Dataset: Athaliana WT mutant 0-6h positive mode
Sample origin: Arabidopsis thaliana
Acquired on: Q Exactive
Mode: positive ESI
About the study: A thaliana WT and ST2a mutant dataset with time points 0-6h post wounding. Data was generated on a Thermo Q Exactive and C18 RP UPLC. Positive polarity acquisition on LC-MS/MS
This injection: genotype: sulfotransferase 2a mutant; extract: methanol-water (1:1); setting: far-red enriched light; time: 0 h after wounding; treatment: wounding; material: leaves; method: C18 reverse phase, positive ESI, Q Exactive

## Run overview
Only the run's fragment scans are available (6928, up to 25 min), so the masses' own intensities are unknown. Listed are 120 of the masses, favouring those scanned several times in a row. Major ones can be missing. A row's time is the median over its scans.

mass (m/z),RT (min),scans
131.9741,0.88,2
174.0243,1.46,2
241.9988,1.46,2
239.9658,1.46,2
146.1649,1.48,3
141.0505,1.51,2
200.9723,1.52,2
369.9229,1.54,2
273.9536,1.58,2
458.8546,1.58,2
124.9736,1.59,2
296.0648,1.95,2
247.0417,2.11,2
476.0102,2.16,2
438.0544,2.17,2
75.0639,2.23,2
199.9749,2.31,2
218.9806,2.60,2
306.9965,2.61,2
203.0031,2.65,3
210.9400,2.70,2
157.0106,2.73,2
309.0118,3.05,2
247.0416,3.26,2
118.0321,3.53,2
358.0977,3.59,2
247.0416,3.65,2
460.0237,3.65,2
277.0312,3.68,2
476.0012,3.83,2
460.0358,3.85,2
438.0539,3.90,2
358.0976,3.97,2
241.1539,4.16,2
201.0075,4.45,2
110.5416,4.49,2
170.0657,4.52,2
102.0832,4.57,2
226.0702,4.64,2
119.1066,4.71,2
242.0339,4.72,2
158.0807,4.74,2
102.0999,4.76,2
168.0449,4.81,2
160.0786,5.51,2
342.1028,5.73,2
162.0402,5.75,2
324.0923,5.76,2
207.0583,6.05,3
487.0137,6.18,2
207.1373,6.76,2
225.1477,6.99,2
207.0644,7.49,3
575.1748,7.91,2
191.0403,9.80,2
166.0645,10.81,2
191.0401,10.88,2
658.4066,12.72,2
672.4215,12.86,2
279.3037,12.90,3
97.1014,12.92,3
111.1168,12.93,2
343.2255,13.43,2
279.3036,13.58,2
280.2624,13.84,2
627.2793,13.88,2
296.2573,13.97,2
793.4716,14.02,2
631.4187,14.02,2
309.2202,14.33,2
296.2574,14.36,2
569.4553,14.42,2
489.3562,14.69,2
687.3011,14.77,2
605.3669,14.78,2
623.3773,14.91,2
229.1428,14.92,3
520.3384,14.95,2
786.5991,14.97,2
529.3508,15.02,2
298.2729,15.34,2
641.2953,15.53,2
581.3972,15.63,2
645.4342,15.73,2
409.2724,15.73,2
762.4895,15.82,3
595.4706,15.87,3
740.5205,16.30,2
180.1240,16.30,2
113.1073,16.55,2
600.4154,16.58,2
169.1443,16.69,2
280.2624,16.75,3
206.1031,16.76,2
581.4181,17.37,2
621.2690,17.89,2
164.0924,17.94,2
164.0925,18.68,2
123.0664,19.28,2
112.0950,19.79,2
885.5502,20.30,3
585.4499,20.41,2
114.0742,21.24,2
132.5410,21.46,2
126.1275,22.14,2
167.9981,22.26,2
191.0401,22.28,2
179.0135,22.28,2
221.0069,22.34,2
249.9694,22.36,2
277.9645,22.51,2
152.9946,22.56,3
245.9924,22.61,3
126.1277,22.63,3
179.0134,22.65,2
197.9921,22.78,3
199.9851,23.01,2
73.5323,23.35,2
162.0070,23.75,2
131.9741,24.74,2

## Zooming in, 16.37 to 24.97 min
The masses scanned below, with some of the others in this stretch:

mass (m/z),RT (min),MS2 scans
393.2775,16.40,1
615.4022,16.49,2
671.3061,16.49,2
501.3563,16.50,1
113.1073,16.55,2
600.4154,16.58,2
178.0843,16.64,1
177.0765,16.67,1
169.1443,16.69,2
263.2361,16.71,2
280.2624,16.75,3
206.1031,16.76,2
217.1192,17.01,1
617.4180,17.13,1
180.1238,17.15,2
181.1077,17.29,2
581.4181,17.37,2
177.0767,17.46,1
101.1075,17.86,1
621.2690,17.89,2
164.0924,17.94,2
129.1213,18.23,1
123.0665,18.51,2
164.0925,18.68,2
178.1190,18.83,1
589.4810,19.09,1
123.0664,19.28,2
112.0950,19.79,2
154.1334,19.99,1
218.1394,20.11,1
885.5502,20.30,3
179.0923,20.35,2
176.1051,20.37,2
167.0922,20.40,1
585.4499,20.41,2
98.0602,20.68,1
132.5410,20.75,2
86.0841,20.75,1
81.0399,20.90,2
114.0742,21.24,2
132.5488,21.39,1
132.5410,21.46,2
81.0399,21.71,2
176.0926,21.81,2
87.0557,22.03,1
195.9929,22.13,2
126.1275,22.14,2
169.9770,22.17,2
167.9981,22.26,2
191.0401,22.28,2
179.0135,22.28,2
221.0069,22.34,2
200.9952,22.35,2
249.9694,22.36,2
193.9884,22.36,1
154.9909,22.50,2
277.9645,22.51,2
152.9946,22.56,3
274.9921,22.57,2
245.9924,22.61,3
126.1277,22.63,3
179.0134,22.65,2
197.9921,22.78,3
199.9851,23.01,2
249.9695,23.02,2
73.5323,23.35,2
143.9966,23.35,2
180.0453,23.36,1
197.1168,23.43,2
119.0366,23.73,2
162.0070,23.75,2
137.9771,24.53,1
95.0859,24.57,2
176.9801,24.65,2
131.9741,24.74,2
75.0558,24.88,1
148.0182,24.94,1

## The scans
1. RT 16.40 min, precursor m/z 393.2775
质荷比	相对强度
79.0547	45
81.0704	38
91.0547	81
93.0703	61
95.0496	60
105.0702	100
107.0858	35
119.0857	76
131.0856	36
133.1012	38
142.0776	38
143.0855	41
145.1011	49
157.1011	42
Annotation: Ion formula C27H37O2+; adduct and structure open. Class: Prenol lipids.
Peak formulas, by exact mass: m/z 157.1011 C12H13+; m/z 145.1011 C11H13+; m/z 143.0855 C11H11+; m/z 142.0776 C11H10+•; m/z 133.1012 C10H13+; m/z 131.0856 C10H11+; m/z 119.0857 C9H11+; m/z 107.0858 C8H11+; m/z 105.0702 C8H9+; m/z 95.0496 C6H7O+; m/z 93.0703 C7H9+; m/z 91.0547 C7H7+; m/z 81.0704 C6H9+; m/z 79.0547 C6H7+

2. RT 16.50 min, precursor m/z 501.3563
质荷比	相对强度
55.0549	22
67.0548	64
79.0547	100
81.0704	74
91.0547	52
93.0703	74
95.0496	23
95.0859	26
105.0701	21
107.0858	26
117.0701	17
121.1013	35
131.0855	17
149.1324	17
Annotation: Ion formula C31H49O5+; adduct and structure open.
Peak formulas, by exact mass: m/z 149.1324 C11H17+; m/z 131.0855 C10H11+; m/z 121.1013 C9H13+; m/z 117.0701 C9H9+; m/z 107.0858 C8H11+; m/z 105.0701 C8H9+; m/z 95.0859 C7H11+; m/z 95.0496 C6H7O+; m/z 93.0703 C7H9+; m/z 91.0547 C7H7+; m/z 81.0704 C6H9+; m/z 79.0547 C6H7+; m/z 67.0548 C5H7+; m/z 55.0549 C4H7+

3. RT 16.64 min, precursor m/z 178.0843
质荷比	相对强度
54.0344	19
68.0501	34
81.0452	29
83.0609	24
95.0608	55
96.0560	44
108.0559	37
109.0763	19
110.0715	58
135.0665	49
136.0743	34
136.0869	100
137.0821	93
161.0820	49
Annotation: Losses from the precursor: C2H2O to 136.0743. By mass alone: 136.0869 C7H10N3+, 110.0715 C5H8N3+, 109.0763 C6H9N2+, 108.0559 C5H6N3+, 83.0609 C4H7N2+, 68.0501 C4H6N+, 54.0344 C3H4N+. No formula scored well. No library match.

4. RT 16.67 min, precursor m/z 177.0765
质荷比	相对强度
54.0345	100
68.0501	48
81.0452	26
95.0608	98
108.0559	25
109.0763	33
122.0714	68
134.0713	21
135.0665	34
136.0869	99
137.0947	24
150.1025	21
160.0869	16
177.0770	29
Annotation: Ion formula C8H9N4O+; adduct and structure open.
Peak formulas, by exact mass: m/z 177.0770 C8H9N4O+ precursor; m/z 135.0665 C6H7N4+ (C2H2O lost); m/z 134.0713 C7H8N3+ (HNCO lost); m/z 122.0714 C6H8N3+ (C2HNO lost); m/z 109.0763 C6H9N2+ (C2N2O lost); m/z 108.0559 C5H6N3+ (C3H3NO lost); m/z 95.0608 C5H7N2+ (C3H2N2O lost); m/z 81.0452 C4H5N2+ (C4H4N2O lost); m/z 68.0501 C4H6N+ (C4H3N3O lost); m/z 54.0345 C3H4N+ (C5H5N3O lost)

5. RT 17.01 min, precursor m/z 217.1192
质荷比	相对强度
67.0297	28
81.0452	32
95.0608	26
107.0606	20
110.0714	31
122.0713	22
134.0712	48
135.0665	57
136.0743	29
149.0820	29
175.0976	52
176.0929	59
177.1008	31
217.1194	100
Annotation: Tentative composition C10H13N6+.
Peak formulas, by exact mass: m/z 217.1194 C10H13N6+ precursor; m/z 177.1008 C8H11N5+•; m/z 176.0929 C8H10N5+ (C2H3N lost); m/z 175.0976 C9H11N4+ (CH2N2 lost); m/z 149.0820 C7H9N4+ (C3H4N2 lost); m/z 136.0743 C6H8N4+•; m/z 135.0665 C6H7N4+ (C4H6N2 lost); m/z 134.0712 C7H8N3+ (C3H5N3 lost); m/z 122.0713 C6H8N3+ (C4H5N3 lost); m/z 110.0714 C5H8N3+ (C5H5N3 lost); m/z 107.0606 C6H7N2+ (C4H6N4 lost); m/z 95.0608 C5H7N2+ (C5H6N4 lost); m/z 81.0452 C4H5N2+ (C6H8N4 lost); m/z 67.0297 C3H3N2+ (C7H10N4 lost)

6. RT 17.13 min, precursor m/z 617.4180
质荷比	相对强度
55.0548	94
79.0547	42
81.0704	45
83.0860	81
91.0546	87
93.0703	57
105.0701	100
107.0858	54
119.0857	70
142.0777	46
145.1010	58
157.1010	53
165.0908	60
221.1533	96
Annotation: Tentative composition C40H57O5+.
Peak formulas, by exact mass: m/z 221.1533 C14H21O2+; m/z 165.0908 C10H13O2+; m/z 157.1010 C12H13+; m/z 145.1010 C11H13+; m/z 142.0777 C11H10+•; m/z 119.0857 C9H11+; m/z 107.0858 C8H11+; m/z 105.0701 C8H9+; m/z 93.0703 C7H9+; m/z 91.0546 C7H7+; m/z 83.0860 C6H11+; m/z 81.0704 C6H9+; m/z 79.0547 C6H7+; m/z 55.0548 C4H7+

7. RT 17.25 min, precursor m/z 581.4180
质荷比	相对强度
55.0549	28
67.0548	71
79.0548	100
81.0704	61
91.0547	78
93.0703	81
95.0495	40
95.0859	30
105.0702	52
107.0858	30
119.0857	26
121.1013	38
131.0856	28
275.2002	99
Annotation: Ranked ion formulas (unconfirmed): C37H57O5+, score 0.83. If C37H57O5+: fragment formulas: 275.2002 C18H27O2+, 131.0856 C10H11+, 121.1013 C9H13+, 119.0857 C9H11+, 107.0858 C8H11+, 105.0702 C8H9+, 95.0859 C7H11+, 95.0495 C6H7O+, 93.0703 C7H9+, 91.0547 C7H7+, 81.0704 C6H9+, 79.0548 C6H7+, 67.0548 C5H7+, 55.0549 C4H7+. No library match.

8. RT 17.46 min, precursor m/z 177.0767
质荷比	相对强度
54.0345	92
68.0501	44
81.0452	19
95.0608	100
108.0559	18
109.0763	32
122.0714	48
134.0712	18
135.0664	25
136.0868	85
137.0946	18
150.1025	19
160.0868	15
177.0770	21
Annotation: Ion formula C8H9N4O+; adduct and structure open.
Peak formulas, by exact mass: m/z 177.0770 C8H9N4O+ precursor; m/z 135.0664 C6H7N4+ (C2H2O lost); m/z 134.0712 C7H8N3+ (HNCO lost); m/z 122.0714 C6H8N3+ (C2HNO lost); m/z 109.0763 C6H9N2+ (C2N2O lost); m/z 108.0559 C5H6N3+ (C3H3NO lost); m/z 95.0608 C5H7N2+ (C3H2N2O lost); m/z 81.0452 C4H5N2+ (C4H4N2O lost); m/z 68.0501 C4H6N+ (C4H3N3O lost); m/z 54.0345 C3H4N+ (C5H5N3O lost)

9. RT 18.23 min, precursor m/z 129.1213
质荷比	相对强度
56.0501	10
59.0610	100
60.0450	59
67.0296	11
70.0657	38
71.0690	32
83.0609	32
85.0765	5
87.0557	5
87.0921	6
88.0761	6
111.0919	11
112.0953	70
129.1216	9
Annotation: Ion formula C6H14N3+; adduct and structure open. The selected precursor is its M+1 isotope peak.

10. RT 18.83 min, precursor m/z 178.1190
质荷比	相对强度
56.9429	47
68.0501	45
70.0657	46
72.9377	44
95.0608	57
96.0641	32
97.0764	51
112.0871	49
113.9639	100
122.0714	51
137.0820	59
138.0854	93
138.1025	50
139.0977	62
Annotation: By mass alone: 112.0871 C5H10N3+, 70.0657 C4H8N+, 68.0501 C4H6N+. No formula scored well. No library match.

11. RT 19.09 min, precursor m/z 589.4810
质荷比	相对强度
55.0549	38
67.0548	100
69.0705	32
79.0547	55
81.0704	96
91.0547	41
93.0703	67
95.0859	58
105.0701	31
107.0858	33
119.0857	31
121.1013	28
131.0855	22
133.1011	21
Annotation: Formula C37H64O5 ([M+H]+), rings plus double bonds: 6. No structure assigned.
Peak formulas, by exact mass: m/z 133.1011 C10H13+; m/z 131.0855 C10H11+; m/z 121.1013 C9H13+; m/z 119.0857 C9H11+; m/z 107.0858 C8H11+; m/z 105.0701 C8H9+; m/z 95.0859 C7H11+; m/z 93.0703 C7H9+; m/z 91.0547 C7H7+; m/z 81.0704 C6H9+; m/z 79.0547 C6H7+; m/z 69.0705 C5H9+; m/z 67.0548 C5H7+; m/z 55.0549 C4H7+

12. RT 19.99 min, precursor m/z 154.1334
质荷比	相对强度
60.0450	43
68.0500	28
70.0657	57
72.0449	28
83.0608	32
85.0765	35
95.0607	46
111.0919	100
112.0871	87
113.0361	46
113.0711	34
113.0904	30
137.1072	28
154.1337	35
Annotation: Ion formula C8H16N3+; adduct and structure open.
Peak formulas, by exact mass: m/z 154.1337 C8H16N3+ precursor; m/z 137.1072 C8H13N2+ (NH3 lost); m/z 112.0871 C5H10N3+ (C3H6 lost); m/z 111.0919 C6H11N2+ (C2H5N lost); m/z 95.0607 C5H7N2+ (C3H9N lost); m/z 85.0765 C4H9N2+ (C4H7N lost); m/z 83.0608 C4H7N2+ (C4H9N lost); m/z 70.0657 C4H8N+ (C4H8N2 lost); m/z 68.0500 C4H6N+ (C4H10N2 lost)

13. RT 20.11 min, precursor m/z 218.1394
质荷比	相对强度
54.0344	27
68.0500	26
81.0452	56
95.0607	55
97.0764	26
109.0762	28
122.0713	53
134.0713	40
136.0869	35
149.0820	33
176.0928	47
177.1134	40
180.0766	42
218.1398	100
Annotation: Ion formula C11H16N5+; adduct and structure open. This ion alone may not settle the call.
Peak formulas, by exact mass: m/z 218.1398 C11H16N5+ precursor; m/z 176.0928 C8H10N5+ (C3H6 lost); m/z 149.0820 C7H9N4+ (C4H7N lost); m/z 136.0869 C7H10N3+ (C4H6N2 lost); m/z 134.0713 C7H8N3+ (C4H8N2 lost); m/z 122.0713 C6H8N3+ (C5H8N2 lost); m/z 109.0762 C6H9N2+ (C5H7N3 lost); m/z 97.0764 C5H9N2+ (C6H7N3 lost); m/z 95.0607 C5H7N2+ (C6H9N3 lost); m/z 81.0452 C4H5N2+ (C7H11N3 lost); m/z 68.0500 C4H6N+ (C7H10N4 lost); m/z 54.0344 C3H4N+ (C8H12N4 lost)

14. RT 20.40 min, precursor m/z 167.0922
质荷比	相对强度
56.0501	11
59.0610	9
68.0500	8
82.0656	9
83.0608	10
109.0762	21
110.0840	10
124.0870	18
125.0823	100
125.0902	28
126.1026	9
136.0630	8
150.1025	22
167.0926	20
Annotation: Ion C7H11N4O+, likely [M+H]+ of C7H10N4O; structure open. Class: Organonitrogen compounds.
Peak formulas, by exact mass: m/z 167.0926 C7H11N4O+ precursor; m/z 125.0823 C5H9N4+ (C2H2O lost); m/z 124.0870 C6H10N3+ (HNCO lost); m/z 109.0762 C6H9N2+ (CH2N2O lost); m/z 83.0608 C4H7N2+ (C3H4N2O lost); m/z 82.0656 C5H8N+ (C2H3N3O lost); m/z 68.0500 C4H6N+ (C3H5N3O lost); m/z 59.0610 C2H7N2+ (C5H4N2O lost); m/z 56.0501 C3H6N+ (C4H5N3O lost)
Ranked candidates for C7H10N4O [M+H]+: CC(=O)Nc1nc(C)nc(C)n1 (in silico), p=0.09; CC(=O)Nc1nnc(C)c(C)n1 (in silico), p=0.05; N-(4-amino-2-methylpyrimidin-5-yl)acetamide, CC(=O)Nc1cnc(C)nc1N, p=0.04; not listed, p=0.82

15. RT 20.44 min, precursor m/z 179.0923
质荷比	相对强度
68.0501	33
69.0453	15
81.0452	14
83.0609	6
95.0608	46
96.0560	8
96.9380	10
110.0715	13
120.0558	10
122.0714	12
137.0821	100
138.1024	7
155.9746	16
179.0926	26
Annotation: Ion formula C8H11N4O+; adduct and structure open. A better scan would help confirm this.
Peak formulas, by exact mass: m/z 179.0926 C8H11N4O+ precursor; m/z 137.0821 C6H9N4+ (C2H2O lost); m/z 122.0714 C6H8N3+ (C2H3NO lost); m/z 120.0558 C6H6N3+ (C2H5NO lost); m/z 110.0715 C5H8N3+ (C3H3NO lost); m/z 96.0560 C4H6N3+ (C4H5NO lost); m/z 95.0608 C5H7N2+ (C3H4N2O lost); m/z 83.0609 C4H7N2+ (C4H4N2O lost); m/z 81.0452 C4H5N2+ (C4H6N2O lost); m/z 69.0453 C3H5N2+ (C5H6N2O lost); m/z 68.0501 C4H6N+ (C4H5N3O lost)

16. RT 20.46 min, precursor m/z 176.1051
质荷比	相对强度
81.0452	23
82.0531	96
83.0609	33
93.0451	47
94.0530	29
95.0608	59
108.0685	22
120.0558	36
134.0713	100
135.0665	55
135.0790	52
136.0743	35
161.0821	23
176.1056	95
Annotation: By mass alone: 134.0713 C7H8N3+, 120.0558 C6H6N3+, 83.0609 C4H7N2+. No formula scored well. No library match.

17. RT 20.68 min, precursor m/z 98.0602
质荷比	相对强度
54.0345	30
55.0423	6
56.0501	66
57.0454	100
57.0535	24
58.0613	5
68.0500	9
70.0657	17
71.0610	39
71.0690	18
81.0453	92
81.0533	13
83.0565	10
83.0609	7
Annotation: Tentative composition C5H8NO+. This spectrum alone may not be enough to confirm it.

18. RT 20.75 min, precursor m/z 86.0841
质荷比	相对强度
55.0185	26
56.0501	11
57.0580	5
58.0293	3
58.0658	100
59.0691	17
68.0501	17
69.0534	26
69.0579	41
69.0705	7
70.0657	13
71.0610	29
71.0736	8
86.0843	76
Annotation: Losses from the precursor: NH3 to 69.0579. By mass alone: 71.0610 C3H7N2+, 70.0657 C4H8N+, 58.0658 C3H8N+, 56.0501 C3H6N+. No formula scored well. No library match.

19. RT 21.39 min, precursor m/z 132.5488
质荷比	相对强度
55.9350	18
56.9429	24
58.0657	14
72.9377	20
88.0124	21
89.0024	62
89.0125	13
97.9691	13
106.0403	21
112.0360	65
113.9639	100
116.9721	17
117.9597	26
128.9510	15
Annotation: No formula scored well. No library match.

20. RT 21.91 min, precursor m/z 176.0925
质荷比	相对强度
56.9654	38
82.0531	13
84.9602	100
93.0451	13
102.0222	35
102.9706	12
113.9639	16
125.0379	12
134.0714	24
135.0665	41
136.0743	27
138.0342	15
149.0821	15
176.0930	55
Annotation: Tentative composition C8H10N5+.

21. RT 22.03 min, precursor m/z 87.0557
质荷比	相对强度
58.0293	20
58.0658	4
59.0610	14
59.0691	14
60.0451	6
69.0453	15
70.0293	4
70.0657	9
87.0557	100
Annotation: Losses from the precursor: NH3 to 70.0293, H2O to 69.0453, HCN to 60.0451, CO to 59.0610. By mass alone: 70.0293 C3H4NO+, 69.0453 C3H5N2+, 60.0451 C2H6NO+, 59.0610 C2H7N2+, 58.0293 C2H4NO+. No formula scored well. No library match.

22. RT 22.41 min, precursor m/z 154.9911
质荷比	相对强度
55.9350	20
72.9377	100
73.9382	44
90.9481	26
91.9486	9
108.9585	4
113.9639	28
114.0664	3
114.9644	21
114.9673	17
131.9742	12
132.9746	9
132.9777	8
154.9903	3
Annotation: Likely inorganic or metal-containing ion.

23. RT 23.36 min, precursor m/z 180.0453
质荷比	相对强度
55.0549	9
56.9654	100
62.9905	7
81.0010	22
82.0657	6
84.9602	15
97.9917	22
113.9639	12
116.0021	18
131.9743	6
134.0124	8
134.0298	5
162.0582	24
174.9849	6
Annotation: Probably not a sample metabolite as such: calcium adduct ion, CaC8H12O2+.

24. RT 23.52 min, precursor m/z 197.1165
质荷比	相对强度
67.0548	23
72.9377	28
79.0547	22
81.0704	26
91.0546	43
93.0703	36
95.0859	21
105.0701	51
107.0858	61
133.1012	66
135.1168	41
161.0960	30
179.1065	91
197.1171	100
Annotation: Losses from the precursor: H2O to 179.1065, 2 H2O to 161.0960, CH2O2 + H2O to 133.1012. By mass alone: 135.1168 C10H15+, 133.1012 C10H13+, 107.0858 C8H11+, 105.0701 C8H9+, 95.0859 C7H11+, 93.0703 C7H9+, 91.0546 C7H7+, 81.0704 C6H9+, 79.0547 C6H7+, 67.0548 C5H7+. No formula scored well. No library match.

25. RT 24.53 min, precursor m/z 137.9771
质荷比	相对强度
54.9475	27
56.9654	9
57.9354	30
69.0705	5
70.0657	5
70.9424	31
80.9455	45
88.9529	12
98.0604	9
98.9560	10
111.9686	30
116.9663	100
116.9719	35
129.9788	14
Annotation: Likely inorganic or metal-containing ion.

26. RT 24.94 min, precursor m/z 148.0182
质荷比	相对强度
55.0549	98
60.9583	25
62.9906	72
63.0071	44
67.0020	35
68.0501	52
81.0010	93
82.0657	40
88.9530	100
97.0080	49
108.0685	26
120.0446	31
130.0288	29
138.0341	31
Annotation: By mass alone: 68.0501 C4H6N+, 55.0549 C4H7+. No formula scored well. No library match.

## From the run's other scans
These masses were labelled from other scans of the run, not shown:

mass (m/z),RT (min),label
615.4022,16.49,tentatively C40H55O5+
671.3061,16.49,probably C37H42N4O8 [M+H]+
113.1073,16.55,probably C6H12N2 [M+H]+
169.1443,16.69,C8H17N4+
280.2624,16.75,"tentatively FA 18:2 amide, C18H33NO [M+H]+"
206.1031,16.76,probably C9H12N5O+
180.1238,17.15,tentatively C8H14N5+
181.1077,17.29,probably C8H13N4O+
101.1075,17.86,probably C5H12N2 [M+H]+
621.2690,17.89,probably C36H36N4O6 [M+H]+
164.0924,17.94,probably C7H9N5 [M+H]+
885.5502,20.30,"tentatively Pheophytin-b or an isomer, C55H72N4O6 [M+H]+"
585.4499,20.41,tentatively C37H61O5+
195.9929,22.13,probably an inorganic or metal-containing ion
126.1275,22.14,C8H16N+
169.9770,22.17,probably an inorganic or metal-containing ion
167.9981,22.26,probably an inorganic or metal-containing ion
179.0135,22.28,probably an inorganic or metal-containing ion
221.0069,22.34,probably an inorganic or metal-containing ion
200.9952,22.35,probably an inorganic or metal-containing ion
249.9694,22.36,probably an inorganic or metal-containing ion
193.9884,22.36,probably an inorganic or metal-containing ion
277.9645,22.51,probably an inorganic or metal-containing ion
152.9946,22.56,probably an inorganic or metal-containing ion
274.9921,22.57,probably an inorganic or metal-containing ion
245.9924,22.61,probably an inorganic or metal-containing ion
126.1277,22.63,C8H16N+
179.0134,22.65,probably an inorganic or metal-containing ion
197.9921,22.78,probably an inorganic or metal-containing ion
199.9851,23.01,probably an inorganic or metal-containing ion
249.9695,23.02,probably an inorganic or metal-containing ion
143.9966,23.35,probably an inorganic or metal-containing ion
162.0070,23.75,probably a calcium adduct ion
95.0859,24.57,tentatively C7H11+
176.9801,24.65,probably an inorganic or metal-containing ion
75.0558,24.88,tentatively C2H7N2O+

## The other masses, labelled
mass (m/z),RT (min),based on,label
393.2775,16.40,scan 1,C27H37O2+
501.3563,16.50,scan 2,C31H49O5+
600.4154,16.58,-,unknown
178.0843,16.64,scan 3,unknown
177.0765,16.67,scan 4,C8H9N4O+
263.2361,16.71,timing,probably [M+H-NH3]+ of the molecule that gives 280.2624 (tentatively FA 18:2 amide)
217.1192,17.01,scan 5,tentatively C10H13N6+
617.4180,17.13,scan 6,tentatively C40H57O5+
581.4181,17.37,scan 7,unknown
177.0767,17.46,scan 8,C8H9N4O+
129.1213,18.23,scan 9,perhaps an isotope peak of C6H14N3+
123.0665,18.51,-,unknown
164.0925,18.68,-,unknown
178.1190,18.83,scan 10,unknown
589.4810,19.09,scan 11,probably C37H64O5 [M+H]+
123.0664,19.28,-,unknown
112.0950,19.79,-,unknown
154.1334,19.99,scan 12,C8H16N3+
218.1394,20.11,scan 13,probably C11H16N5+
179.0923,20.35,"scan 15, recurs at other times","probably C8H11N4O+ (perhaps background, or a peak's tail)"
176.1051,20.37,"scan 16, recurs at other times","unknown (perhaps background, or a peak's tail)"
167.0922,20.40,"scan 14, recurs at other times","probably C7H10N4O [M+H]+ (perhaps background, or a peak's tail)"
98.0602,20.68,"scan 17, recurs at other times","tentatively C5H8NO+ (perhaps background, or a peak's tail)"
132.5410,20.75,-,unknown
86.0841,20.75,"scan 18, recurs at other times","unknown (perhaps background, or a peak's tail)"
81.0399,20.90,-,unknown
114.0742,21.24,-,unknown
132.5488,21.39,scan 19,unknown
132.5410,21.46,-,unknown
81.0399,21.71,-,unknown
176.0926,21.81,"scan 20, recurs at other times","tentatively C8H10N5+ (perhaps background, or a peak's tail)"
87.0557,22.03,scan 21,unknown
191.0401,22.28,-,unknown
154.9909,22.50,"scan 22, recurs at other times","probably an inorganic or metal-containing ion (perhaps background, or a peak's tail)"
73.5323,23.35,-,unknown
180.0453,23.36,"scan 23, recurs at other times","probably a calcium adduct ion (perhaps background, or a peak's tail)"
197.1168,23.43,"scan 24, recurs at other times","unknown (perhaps background, or a peak's tail)"
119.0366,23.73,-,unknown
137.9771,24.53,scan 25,probably an inorganic or metal-containing ion
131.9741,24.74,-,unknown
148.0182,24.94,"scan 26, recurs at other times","unknown (perhaps background, or a peak's tail)"

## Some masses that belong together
- At 16.75 min, 2 masses probably come from one molecule, tentatively FA 18:2 amide (C18H33NO): 280.2624 [M+H]+ and 263.2361 [M+H-NH3]+.